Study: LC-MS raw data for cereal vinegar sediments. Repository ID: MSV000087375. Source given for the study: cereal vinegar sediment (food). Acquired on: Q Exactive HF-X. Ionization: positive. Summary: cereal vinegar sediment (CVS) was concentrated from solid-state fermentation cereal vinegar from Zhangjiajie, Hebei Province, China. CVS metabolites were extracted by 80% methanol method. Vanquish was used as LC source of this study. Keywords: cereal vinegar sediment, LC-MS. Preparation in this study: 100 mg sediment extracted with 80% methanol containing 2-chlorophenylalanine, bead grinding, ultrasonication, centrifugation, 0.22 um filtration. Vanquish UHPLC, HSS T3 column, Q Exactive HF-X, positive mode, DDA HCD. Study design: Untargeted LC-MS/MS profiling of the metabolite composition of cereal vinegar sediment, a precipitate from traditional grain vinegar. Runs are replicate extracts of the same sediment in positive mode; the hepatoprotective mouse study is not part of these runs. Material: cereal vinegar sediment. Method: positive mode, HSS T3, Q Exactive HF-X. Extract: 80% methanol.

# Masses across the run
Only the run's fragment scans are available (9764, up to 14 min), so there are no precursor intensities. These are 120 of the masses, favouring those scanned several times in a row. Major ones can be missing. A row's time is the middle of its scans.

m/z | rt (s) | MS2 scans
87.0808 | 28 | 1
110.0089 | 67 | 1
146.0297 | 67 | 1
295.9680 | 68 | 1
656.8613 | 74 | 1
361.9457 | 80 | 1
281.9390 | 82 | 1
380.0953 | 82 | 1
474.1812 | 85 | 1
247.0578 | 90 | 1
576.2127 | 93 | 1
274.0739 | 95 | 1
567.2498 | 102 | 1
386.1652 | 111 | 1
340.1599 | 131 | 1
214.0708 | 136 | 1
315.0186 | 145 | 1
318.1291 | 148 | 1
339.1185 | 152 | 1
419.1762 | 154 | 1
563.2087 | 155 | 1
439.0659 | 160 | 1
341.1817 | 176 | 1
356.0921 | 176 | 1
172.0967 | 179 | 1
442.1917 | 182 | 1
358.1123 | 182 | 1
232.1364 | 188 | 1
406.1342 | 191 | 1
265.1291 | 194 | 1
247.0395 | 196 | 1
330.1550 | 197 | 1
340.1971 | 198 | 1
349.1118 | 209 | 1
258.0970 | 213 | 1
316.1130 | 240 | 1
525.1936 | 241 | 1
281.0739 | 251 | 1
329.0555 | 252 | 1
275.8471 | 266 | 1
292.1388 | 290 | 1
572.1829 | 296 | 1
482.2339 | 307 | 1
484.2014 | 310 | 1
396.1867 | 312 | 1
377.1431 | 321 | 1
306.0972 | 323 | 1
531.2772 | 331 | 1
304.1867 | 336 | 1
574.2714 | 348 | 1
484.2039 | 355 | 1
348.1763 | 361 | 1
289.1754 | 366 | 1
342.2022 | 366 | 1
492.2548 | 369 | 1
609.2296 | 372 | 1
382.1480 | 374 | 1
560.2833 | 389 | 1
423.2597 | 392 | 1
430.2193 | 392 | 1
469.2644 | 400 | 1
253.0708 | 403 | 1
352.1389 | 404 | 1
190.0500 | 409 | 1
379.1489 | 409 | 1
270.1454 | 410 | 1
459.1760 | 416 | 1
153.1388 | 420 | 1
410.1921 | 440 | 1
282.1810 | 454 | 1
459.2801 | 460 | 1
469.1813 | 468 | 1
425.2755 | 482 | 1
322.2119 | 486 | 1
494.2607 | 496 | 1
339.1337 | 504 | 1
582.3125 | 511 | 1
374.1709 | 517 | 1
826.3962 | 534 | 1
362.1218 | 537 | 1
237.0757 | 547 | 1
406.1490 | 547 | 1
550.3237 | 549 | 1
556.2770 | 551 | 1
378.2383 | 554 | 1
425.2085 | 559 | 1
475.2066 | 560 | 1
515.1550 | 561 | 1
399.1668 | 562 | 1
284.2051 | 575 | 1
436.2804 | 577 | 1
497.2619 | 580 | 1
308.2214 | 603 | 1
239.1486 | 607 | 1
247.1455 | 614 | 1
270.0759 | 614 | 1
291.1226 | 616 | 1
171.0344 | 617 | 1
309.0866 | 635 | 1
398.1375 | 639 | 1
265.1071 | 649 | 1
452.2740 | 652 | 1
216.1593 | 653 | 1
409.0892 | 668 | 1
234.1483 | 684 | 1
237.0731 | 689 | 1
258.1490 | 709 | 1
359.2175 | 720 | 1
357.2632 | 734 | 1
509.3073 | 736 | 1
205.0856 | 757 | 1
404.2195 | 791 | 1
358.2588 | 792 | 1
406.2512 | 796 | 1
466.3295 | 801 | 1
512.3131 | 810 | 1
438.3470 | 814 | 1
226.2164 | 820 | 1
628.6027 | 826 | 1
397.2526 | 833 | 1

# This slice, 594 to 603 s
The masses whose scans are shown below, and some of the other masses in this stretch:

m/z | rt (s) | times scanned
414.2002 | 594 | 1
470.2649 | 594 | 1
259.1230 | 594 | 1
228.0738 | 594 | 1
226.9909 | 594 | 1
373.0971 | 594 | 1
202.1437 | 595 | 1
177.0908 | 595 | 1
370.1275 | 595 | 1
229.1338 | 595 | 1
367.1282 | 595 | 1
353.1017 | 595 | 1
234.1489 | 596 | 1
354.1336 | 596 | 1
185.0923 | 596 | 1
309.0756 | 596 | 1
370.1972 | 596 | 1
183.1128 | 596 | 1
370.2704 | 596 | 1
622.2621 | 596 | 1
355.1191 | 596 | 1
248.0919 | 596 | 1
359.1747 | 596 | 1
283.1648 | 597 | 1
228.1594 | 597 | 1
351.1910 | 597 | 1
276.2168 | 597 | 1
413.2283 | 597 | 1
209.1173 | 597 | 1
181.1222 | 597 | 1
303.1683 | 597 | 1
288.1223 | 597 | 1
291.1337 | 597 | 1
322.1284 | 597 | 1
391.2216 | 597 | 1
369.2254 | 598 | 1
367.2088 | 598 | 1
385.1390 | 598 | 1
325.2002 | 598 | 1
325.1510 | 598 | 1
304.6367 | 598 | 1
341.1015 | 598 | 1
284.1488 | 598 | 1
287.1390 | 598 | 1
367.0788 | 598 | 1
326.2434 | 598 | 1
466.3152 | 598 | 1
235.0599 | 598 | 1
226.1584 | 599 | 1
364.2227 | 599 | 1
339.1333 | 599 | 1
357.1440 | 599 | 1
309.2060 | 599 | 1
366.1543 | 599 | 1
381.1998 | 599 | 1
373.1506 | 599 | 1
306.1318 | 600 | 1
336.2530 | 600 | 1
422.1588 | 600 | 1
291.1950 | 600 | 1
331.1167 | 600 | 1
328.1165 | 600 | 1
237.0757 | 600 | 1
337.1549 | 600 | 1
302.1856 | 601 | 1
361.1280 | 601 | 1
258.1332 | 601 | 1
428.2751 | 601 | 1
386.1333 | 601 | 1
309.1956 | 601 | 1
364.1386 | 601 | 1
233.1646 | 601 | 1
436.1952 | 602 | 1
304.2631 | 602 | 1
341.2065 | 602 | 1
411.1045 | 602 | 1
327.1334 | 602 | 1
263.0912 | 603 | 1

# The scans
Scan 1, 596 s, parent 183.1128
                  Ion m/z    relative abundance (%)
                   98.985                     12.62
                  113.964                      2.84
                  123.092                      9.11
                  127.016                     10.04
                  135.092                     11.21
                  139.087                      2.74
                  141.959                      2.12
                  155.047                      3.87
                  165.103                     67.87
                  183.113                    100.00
Ion formula C9H15N2O2+; adduct and structure open. (p = 0.99).
Peaks: 123.092: C7H11N2+ loss of C2H4O2 | 135.092: C8H11N2+ loss of CH4O2 | 139.087: C7H11N2O+ loss of C2H4O | 165.103: C9H13N2O+ loss of H2O | 183.113: C9H15N2O2+ precursor

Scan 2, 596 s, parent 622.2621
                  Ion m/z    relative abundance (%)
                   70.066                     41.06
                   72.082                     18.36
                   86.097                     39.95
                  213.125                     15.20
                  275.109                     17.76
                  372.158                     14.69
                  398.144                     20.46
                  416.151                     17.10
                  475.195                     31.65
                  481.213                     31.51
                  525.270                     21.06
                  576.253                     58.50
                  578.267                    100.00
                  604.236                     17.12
Fragments with one fitting formula: 86.097 C5H12N+, 72.082 C4H10N+, 70.066 C4H8N+.

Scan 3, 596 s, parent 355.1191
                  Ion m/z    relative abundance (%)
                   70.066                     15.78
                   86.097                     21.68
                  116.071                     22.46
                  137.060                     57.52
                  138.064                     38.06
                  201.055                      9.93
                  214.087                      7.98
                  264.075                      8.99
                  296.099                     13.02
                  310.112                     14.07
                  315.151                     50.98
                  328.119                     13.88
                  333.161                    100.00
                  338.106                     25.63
Fragments with one fitting formula: 116.071 C5H10NO2+, 86.097 C5H12N+, 70.066 C4H8N+.

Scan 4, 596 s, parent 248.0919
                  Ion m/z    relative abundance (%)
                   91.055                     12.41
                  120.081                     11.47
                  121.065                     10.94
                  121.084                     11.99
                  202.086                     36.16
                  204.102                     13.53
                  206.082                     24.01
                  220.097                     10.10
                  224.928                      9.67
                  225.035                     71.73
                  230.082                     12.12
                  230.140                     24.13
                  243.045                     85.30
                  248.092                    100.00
Ion formula probably C13H14NO4+. This scan alone may not settle the call.

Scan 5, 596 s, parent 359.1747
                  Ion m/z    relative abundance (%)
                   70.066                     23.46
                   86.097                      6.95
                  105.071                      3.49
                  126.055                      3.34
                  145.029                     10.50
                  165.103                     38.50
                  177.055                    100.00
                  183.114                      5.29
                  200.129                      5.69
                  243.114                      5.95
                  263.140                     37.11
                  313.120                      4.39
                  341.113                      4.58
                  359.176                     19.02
Fragments with one fitting formula: 165.103 C9H13N2O+, 86.097 C5H12N+, 70.066 C4H8N+. Tentative formulas, best first: C15H27N4O4S+, score 0.38.

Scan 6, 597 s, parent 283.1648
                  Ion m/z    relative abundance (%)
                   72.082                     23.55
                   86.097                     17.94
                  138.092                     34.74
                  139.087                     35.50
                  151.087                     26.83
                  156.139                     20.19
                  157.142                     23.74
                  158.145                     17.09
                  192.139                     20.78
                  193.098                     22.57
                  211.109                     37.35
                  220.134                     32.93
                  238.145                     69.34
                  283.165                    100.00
Ion formula C14H23N2O4+; adduct and structure open. (p = 0.93).
Peaks: 72.082: C4H10N+ | 86.097: C5H12N+ | 138.092: C8H12NO+ | 139.087: C7H11N2O+ | 151.087: C8H11N2O+ | 156.139: C9H18NO+ | 192.139: C12H18NO+ loss of C2H5NO3 | 193.098: C10H13N2O2+ loss of C4H10O2 | 211.109: C10H15N2O3+ loss of C4H8O | 220.134: C13H18NO2+ loss of CH5NO2 | 238.145: C13H20NO3+ loss of CH3NO | 283.165: C14H23N2O4+ precursor

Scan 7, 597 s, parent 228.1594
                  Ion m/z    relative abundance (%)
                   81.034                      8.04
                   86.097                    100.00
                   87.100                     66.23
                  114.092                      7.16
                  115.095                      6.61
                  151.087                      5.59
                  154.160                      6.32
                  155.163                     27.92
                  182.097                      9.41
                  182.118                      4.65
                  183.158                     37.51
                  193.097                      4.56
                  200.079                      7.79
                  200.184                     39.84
C12H22NO3+; most likely C12H21NO3 as [M+H]+. No structure assigned.

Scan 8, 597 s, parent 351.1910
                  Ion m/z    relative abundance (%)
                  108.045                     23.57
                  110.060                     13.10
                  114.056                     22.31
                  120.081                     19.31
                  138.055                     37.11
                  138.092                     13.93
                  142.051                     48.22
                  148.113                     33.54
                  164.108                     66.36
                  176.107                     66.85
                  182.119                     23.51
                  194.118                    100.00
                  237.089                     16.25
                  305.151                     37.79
C18H27N2O5+; most likely C18H26N2O5 as [M+H]+. No structure assigned. (p = 0.84).
Peaks: 108.045: C6H6NO+ | 110.060: C6H8NO+ | 114.056: C5H8NO2+ | 120.081: C8H10N+ | 138.055: C7H8NO2+ | 138.092: C8H12NO+ | 142.051: C6H8NO3+ | 148.113: C10H14N+ | 164.108: C10H14NO+ | 176.107: C11H14NO+ | 182.119: C10H16NO2+ | 194.118: C11H16NO2+ | 305.151: C16H21N2O4+ loss of C2H6O

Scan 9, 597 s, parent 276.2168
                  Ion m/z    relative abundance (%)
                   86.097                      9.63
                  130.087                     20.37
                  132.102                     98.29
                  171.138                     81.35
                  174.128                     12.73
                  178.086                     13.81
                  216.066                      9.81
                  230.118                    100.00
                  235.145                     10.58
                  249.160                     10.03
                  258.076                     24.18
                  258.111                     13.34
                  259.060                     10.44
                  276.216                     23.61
C14H30NO4+; most likely C14H29NO4 as [M+H]+. No structure assigned. (p = 0.76).
Peaks: 86.097: C5H12N+ | 130.087: C6H12NO2+ | 132.102: C6H14NO2+ | 171.138: C10H19O2+ | 174.128: C12H16N+ | 276.216: C14H30NO4+ precursor

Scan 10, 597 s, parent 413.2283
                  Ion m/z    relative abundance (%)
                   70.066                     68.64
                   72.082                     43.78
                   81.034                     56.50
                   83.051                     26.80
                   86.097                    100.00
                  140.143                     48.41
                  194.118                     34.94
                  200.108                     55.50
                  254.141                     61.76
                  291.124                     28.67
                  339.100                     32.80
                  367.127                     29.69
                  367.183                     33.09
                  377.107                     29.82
Fragments with one fitting formula: 86.097 C5H12N+, 81.034 C5H5O+, 72.082 C4H10N+, 70.066 C4H8N+.

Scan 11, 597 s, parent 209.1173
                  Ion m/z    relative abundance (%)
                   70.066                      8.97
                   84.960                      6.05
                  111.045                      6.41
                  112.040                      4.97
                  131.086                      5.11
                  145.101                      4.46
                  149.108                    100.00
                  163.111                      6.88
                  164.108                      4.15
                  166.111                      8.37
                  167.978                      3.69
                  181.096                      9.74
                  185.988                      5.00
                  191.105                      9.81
Ion formula probably C12H17O3+. Some main peaks are unassigned, so the spectrum may be mixed.

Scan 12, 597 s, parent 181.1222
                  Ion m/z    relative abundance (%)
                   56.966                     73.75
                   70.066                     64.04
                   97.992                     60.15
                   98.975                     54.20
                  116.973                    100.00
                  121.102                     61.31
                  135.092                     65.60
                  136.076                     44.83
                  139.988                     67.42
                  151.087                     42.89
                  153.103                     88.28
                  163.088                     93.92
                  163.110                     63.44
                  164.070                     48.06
Precursor loses C2H4O2 to 121.102. Fragments with one fitting formula: 153.103 C8H13N2O+, 151.087 C8H11N2O+, 136.076 C8H10NO+, 121.102 C9H13+.

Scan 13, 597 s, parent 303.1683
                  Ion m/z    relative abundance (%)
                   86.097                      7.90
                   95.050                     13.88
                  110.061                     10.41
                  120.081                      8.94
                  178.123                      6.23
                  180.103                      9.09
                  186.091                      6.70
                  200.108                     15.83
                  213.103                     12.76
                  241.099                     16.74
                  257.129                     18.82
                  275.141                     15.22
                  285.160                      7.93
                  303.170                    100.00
Ion formula probably C15H24N2NaO3+. Another ion of the same compound would help confirm this. (p = 0.81).
Peaks: 86.097: C5H12N+ | 95.050: C6H7O+ | 110.061: C6H8NO+ | 120.081: C8H10N+ | 178.123: C11H16NO+ | 180.103: C10H14NO2+ | 186.091: C12H12NO+ | 200.108: C13H14NO+ | 285.160: C15H22N2NaO2+ loss of H2O | 303.170: C15H24N2NaO3+ precursor

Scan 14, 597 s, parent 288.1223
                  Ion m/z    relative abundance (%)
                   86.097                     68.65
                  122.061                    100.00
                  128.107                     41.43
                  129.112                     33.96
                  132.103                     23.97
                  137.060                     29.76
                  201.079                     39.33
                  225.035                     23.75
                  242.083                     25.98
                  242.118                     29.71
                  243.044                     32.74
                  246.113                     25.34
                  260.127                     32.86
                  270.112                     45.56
Precursor loses H2O to 270.112, C2H2O to 246.113, CH2O2 to 242.118, C2H6O to 242.083. Fragments with one fitting formula: 137.060 C8H9O2+, 132.103 C6H14NO2+, 128.107 C7H14NO+, 122.061 C7H8NO+, 86.097 C5H12N+.

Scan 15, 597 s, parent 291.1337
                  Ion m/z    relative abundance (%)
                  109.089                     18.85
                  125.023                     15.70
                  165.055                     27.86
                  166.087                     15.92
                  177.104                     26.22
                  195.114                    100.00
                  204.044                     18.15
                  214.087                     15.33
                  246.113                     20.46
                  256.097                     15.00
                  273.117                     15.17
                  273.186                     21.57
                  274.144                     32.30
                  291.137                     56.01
Precursor loses H2O + NH3 to 256.097, CH3NO to 246.113.

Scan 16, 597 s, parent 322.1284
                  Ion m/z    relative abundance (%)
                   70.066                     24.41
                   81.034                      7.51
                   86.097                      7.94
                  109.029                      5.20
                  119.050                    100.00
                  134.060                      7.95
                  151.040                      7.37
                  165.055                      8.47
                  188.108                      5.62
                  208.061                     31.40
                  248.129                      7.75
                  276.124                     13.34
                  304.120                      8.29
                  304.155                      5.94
C16H20NO6+; most likely C16H19NO6 as [M+H]+. No structure assigned. (p = 0.84).
Peaks: 70.066: C4H8N+ | 81.034: C5H5O+ | 86.097: C5H12N+ | 109.029: C6H5O2+ | 119.050: C8H7O+ | 134.060: C8H8NO+ | 151.040: C8H7O3+ | 165.055: C9H9O3+ | 188.108: C12H14NO+ | 208.061: C10H10NO4+ | 248.129: C14H18NO3+ loss of C2H2O3 | 276.124: C15H18NO4+ loss of CH2O2 | 304.120: C16H18NO5+ loss of H2O

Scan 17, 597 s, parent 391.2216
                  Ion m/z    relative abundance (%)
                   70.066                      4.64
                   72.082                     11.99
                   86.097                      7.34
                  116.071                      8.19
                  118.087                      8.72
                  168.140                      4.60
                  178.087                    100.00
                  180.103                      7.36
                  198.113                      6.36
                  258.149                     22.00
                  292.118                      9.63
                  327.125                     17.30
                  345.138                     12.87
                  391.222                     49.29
Fragments with one fitting formula: 118.087 C5H12NO2+, 116.071 C5H10NO2+, 86.097 C5H12N+, 72.082 C4H10N+.

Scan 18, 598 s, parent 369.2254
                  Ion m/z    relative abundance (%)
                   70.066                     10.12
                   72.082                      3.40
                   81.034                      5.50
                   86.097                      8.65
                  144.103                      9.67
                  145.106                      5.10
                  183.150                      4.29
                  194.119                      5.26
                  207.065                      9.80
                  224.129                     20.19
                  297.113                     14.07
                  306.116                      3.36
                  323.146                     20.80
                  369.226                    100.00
Fragments with one fitting formula: 144.103 C7H14NO2+, 86.097 C5H12N+, 81.034 C5H5O+, 72.082 C4H10N+, 70.066 C4H8N+.

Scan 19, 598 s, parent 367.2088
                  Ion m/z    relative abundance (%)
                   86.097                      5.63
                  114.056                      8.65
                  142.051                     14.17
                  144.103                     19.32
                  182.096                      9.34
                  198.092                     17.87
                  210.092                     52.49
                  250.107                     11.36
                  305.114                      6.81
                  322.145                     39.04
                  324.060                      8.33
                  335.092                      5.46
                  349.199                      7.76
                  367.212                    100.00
Fragments with one fitting formula: 144.103 C7H14NO2+, 142.051 C6H8NO3+, 114.056 C5H8NO2+, 86.097 C5H12N+.

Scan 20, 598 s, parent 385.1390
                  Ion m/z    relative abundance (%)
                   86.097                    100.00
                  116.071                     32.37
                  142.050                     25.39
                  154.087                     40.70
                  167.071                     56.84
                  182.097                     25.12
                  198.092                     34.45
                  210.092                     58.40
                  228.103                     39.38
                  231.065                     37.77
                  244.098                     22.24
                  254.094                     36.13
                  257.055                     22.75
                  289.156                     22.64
Fragments with one fitting formula: 154.087 C8H12NO2+, 116.071 C5H10NO2+, 86.097 C5H12N+.

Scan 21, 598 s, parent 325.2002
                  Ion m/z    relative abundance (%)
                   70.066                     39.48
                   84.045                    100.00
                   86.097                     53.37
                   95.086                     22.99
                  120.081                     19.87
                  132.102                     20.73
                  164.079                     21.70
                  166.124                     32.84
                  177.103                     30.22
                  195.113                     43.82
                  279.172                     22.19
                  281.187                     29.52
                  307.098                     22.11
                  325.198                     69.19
Fragments with one fitting formula: 166.124 C10H16NO+, 132.102 C6H14NO2+, 120.081 C8H10N+, 95.086 C7H11+, 86.097 C5H12N+, 84.045 C4H6NO+, 70.066 C4H8N+.

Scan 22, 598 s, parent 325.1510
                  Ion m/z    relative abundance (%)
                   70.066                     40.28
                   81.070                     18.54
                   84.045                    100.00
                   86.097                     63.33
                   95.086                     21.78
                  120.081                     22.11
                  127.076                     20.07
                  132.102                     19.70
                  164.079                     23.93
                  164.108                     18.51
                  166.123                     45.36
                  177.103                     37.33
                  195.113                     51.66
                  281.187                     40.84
Fragments with one fitting formula: 166.123 C10H16NO+, 164.108 C10H14NO+, 132.102 C6H14NO2+, 127.076 C7H11O2+, 120.081 C8H10N+, 95.086 C7H11+, 86.097 C5H12N+, 84.045 C4H6NO+, 81.070 C6H9+, 70.066 C4H8N+.

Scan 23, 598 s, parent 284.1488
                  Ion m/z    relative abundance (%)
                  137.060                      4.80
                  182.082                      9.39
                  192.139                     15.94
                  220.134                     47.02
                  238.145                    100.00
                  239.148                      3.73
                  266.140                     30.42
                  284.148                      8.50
C14H22NO5+; most likely C14H21NO5 as [M+H]+. No structure assigned. (p = 0.96). Class: Carboxylic acids and derivatives.
Peaks: 137.060: C8H9O2+ | 182.082: C9H12NO3+ | 192.139: C12H18NO+ loss of C2H4O4 | 220.134: C13H18NO2+ loss of CH2O2 + H2O | 238.145: C13H20NO3+ loss of CH2O2 | 266.140: C14H20NO4+ loss of H2O | 284.148: C14H22NO5+ precursor

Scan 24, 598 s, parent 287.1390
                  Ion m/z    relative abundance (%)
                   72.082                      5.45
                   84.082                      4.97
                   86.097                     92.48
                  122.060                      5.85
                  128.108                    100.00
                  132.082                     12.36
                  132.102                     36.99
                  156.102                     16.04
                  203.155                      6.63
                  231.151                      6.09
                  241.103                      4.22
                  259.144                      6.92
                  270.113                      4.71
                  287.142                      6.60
C16H19N2O3+; most likely C16H18N2O3 as [M+H]+. No structure assigned. (p = 0.75).
Peaks: 72.082: C4H10N+ | 84.082: C5H10N+ | 86.097: C5H12N+ | 122.060: C7H8NO+ | 128.108: C7H14NO+ | 132.082: C9H10N+ | 132.102: C6H14NO2+ | 156.102: C8H14NO2+ | 203.155: C13H19N2+ loss of C3O3 | 231.151: C14H19N2O+ loss of C2O2 | 270.113: C16H16NO3+ loss of NH3 | 287.142: C16H19N2O3+ precursor

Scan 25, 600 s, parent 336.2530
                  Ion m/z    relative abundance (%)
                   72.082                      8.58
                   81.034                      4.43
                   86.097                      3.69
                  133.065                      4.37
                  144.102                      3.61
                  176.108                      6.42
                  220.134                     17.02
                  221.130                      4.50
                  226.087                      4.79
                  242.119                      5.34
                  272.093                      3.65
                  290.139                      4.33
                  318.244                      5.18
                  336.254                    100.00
Ion formula probably C20H34NO3+. (p = 0.84).
Peaks: 72.082: C4H10N+ | 81.034: C5H5O+ | 86.097: C5H12N+ | 133.065: C9H9O+ | 144.102: C7H14NO2+ | 176.108: C11H14NO+ | 220.134: C13H18NO2+ | 318.244: C20H32NO2+ loss of H2O | 336.254: C20H34NO3+ precursor

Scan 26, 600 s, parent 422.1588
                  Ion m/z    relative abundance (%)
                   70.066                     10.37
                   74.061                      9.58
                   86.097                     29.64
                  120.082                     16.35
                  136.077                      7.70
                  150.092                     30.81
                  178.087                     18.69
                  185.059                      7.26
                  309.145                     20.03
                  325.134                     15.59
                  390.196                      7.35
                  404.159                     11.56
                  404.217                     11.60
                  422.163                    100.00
Fragments with one fitting formula: 150.092 C9H12NO+, 136.077 C8H10NO+, 120.082 C8H10N+, 86.097 C5H12N+, 74.061 C3H8NO+, 70.066 C4H8N+.

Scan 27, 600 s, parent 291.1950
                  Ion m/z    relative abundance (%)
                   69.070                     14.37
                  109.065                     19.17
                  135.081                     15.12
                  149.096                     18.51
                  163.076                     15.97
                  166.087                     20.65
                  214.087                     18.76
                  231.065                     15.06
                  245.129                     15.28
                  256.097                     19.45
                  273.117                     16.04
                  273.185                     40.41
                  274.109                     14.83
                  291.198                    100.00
Precursor loses H2O to 273.185. Fragments with one fitting formula: 149.096 C10H13O+, 135.081 C9H11O+, 109.065 C7H9O+, 69.070 C5H9+.

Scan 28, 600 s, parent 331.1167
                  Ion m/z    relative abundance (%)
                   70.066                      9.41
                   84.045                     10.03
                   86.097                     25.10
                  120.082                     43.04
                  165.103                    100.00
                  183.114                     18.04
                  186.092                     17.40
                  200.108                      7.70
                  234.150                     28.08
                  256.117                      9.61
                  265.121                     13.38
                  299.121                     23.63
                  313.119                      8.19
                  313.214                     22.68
Fragments with one fitting formula: 165.103 C9H13N2O+, 120.082 C8H10N+, 86.097 C5H12N+, 84.045 C4H6NO+, 70.066 C4H8N+.

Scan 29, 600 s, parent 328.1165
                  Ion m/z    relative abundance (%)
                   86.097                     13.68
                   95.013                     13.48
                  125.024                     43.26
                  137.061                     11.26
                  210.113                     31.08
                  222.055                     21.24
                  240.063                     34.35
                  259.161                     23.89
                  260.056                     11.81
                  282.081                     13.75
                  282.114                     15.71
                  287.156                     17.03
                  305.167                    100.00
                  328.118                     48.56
Precursor loses CH2O2 to 282.114, C5H8 to 260.056. Fragments with one fitting formula: 137.061 C8H9O2+, 125.024 C6H5O3+, 95.013 C5H3O2+, 86.097 C5H12N+.

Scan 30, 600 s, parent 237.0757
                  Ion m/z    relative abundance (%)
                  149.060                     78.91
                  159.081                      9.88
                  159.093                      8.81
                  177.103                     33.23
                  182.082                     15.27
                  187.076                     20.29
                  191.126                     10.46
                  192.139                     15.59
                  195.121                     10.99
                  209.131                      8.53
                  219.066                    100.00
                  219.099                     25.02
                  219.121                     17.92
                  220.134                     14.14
C12H13O5+; most likely C12H12O5 as [M+H]+. No structure assigned. (p = 0.84).
Peaks: 149.060: C9H9O2+ loss of C3H4O3 | 159.081: C11H11O+ loss of CH2O4 | 219.066: C12H11O4+ loss of H2O

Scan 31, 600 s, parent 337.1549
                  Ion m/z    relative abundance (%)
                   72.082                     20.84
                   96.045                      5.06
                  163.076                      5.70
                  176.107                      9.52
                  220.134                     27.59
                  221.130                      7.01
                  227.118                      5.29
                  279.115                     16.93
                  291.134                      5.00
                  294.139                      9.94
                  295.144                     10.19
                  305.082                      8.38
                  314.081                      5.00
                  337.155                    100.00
C20H21N2O3+; most likely C20H20N2O3 as [M+H]+. No structure assigned. This scan alone may not settle the call. (p = 0.71).
Peaks: 72.082: C4H10N+ | 96.045: C5H6NO+ | 163.076: C10H11O2+ | 176.107: C11H14NO+ | 221.130: C12H17N2O2+ | 279.115: C17H15N2O2+ loss of C3H6O | 294.139: C18H18N2O2+• | 337.155: C20H21N2O3+ precursor

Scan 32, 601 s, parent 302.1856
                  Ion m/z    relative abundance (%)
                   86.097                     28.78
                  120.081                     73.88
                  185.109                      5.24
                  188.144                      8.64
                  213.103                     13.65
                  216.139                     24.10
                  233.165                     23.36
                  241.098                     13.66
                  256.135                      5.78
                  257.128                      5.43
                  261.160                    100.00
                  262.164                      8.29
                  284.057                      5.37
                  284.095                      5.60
Fragments with one fitting formula: 120.081 C8H10N+, 86.097 C5H12N+. Tentative formulas, best first: C17H24N3O2+, score 0.33.

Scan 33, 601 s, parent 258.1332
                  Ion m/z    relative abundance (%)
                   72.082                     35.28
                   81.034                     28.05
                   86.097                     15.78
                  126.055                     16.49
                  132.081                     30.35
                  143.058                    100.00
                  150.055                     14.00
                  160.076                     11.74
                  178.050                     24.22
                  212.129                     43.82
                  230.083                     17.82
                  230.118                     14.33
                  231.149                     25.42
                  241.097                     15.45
Ion formula C12H20NO5+; adduct and structure open. (p = 0.97). Class: Carboxylic acids and derivatives.
Peaks: 72.082: C4H10N+ | 81.034: C5H5O+ | 86.097: C5H12N+ | 126.055: C6H8NO2+ | 132.081: C9H10N+ | 160.076: C10H10NO+ | 178.050: C9H8NO3+ | 212.129: C11H18NO3+ loss of CH2O2

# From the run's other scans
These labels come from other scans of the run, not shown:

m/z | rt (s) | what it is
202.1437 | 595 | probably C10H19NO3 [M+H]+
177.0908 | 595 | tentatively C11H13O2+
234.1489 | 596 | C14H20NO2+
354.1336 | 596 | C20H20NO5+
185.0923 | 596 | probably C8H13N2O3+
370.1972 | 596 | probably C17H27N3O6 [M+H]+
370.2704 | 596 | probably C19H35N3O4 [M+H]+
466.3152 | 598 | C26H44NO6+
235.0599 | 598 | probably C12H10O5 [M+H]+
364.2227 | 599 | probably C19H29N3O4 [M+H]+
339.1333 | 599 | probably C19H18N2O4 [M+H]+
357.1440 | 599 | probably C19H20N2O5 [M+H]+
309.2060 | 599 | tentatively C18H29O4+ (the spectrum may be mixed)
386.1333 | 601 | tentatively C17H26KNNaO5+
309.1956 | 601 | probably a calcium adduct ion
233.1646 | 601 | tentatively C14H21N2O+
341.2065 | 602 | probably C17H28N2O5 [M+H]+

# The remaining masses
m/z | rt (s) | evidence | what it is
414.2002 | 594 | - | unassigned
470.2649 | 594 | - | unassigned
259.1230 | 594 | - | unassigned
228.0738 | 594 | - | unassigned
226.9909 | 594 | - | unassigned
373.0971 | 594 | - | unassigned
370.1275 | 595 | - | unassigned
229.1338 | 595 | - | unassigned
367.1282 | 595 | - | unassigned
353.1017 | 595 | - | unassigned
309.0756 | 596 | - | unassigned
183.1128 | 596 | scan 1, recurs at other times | C9H15N2O2+ (perhaps background, or a peak's tail)
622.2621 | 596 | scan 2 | unassigned
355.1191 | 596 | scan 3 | unassigned
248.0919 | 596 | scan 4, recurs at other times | tentatively C13H14NO4+ (perhaps background, or a peak's tail)
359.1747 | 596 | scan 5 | unassigned
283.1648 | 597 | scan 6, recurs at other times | C14H23N2O4+ (perhaps background, or a peak's tail)
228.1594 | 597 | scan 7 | probably C12H21NO3 [M+H]+
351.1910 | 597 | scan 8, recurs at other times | probably C18H26N2O5 [M+H]+ (perhaps background, or a peak's tail)
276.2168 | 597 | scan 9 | probably C14H29NO4 [M+H]+
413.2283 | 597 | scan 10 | unassigned
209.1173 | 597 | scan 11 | tentatively C12H17O3+ (the spectrum may be mixed)
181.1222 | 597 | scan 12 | unassigned
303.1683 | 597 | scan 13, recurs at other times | tentatively C15H24N2NaO3+ (perhaps background, or a peak's tail)
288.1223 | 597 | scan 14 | unassigned
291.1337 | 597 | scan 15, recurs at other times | unassigned (perhaps background, or a peak's tail)
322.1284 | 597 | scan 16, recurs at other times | probably C16H19NO6 [M+H]+ (perhaps background, or a peak's tail)
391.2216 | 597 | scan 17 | unassigned
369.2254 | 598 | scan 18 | unassigned
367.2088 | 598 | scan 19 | unassigned
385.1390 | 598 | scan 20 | unassigned
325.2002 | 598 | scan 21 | unassigned
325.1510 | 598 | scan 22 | unassigned
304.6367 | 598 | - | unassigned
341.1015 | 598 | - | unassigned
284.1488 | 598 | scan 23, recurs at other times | probably C14H21NO5 [M+H]+ (perhaps background, or a peak's tail)
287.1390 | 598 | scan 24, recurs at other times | probably C16H18N2O3 [M+H]+ (perhaps background, or a peak's tail)
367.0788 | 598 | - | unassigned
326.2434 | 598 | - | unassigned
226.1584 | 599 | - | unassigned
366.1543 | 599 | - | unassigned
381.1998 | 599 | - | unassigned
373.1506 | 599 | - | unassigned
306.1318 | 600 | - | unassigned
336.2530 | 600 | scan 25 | tentatively C20H34NO3+
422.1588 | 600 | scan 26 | unassigned
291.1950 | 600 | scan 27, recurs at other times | unassigned (perhaps background, or a peak's tail)
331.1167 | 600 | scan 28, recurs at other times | unassigned (perhaps background, or a peak's tail)
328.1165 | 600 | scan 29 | unassigned
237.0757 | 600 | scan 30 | probably C12H12O5 [M+H]+
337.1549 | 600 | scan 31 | probably C20H20N2O3 [M+H]+
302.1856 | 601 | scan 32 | unassigned
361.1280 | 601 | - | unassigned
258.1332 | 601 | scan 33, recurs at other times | C12H20NO5+ (perhaps background, or a peak's tail)
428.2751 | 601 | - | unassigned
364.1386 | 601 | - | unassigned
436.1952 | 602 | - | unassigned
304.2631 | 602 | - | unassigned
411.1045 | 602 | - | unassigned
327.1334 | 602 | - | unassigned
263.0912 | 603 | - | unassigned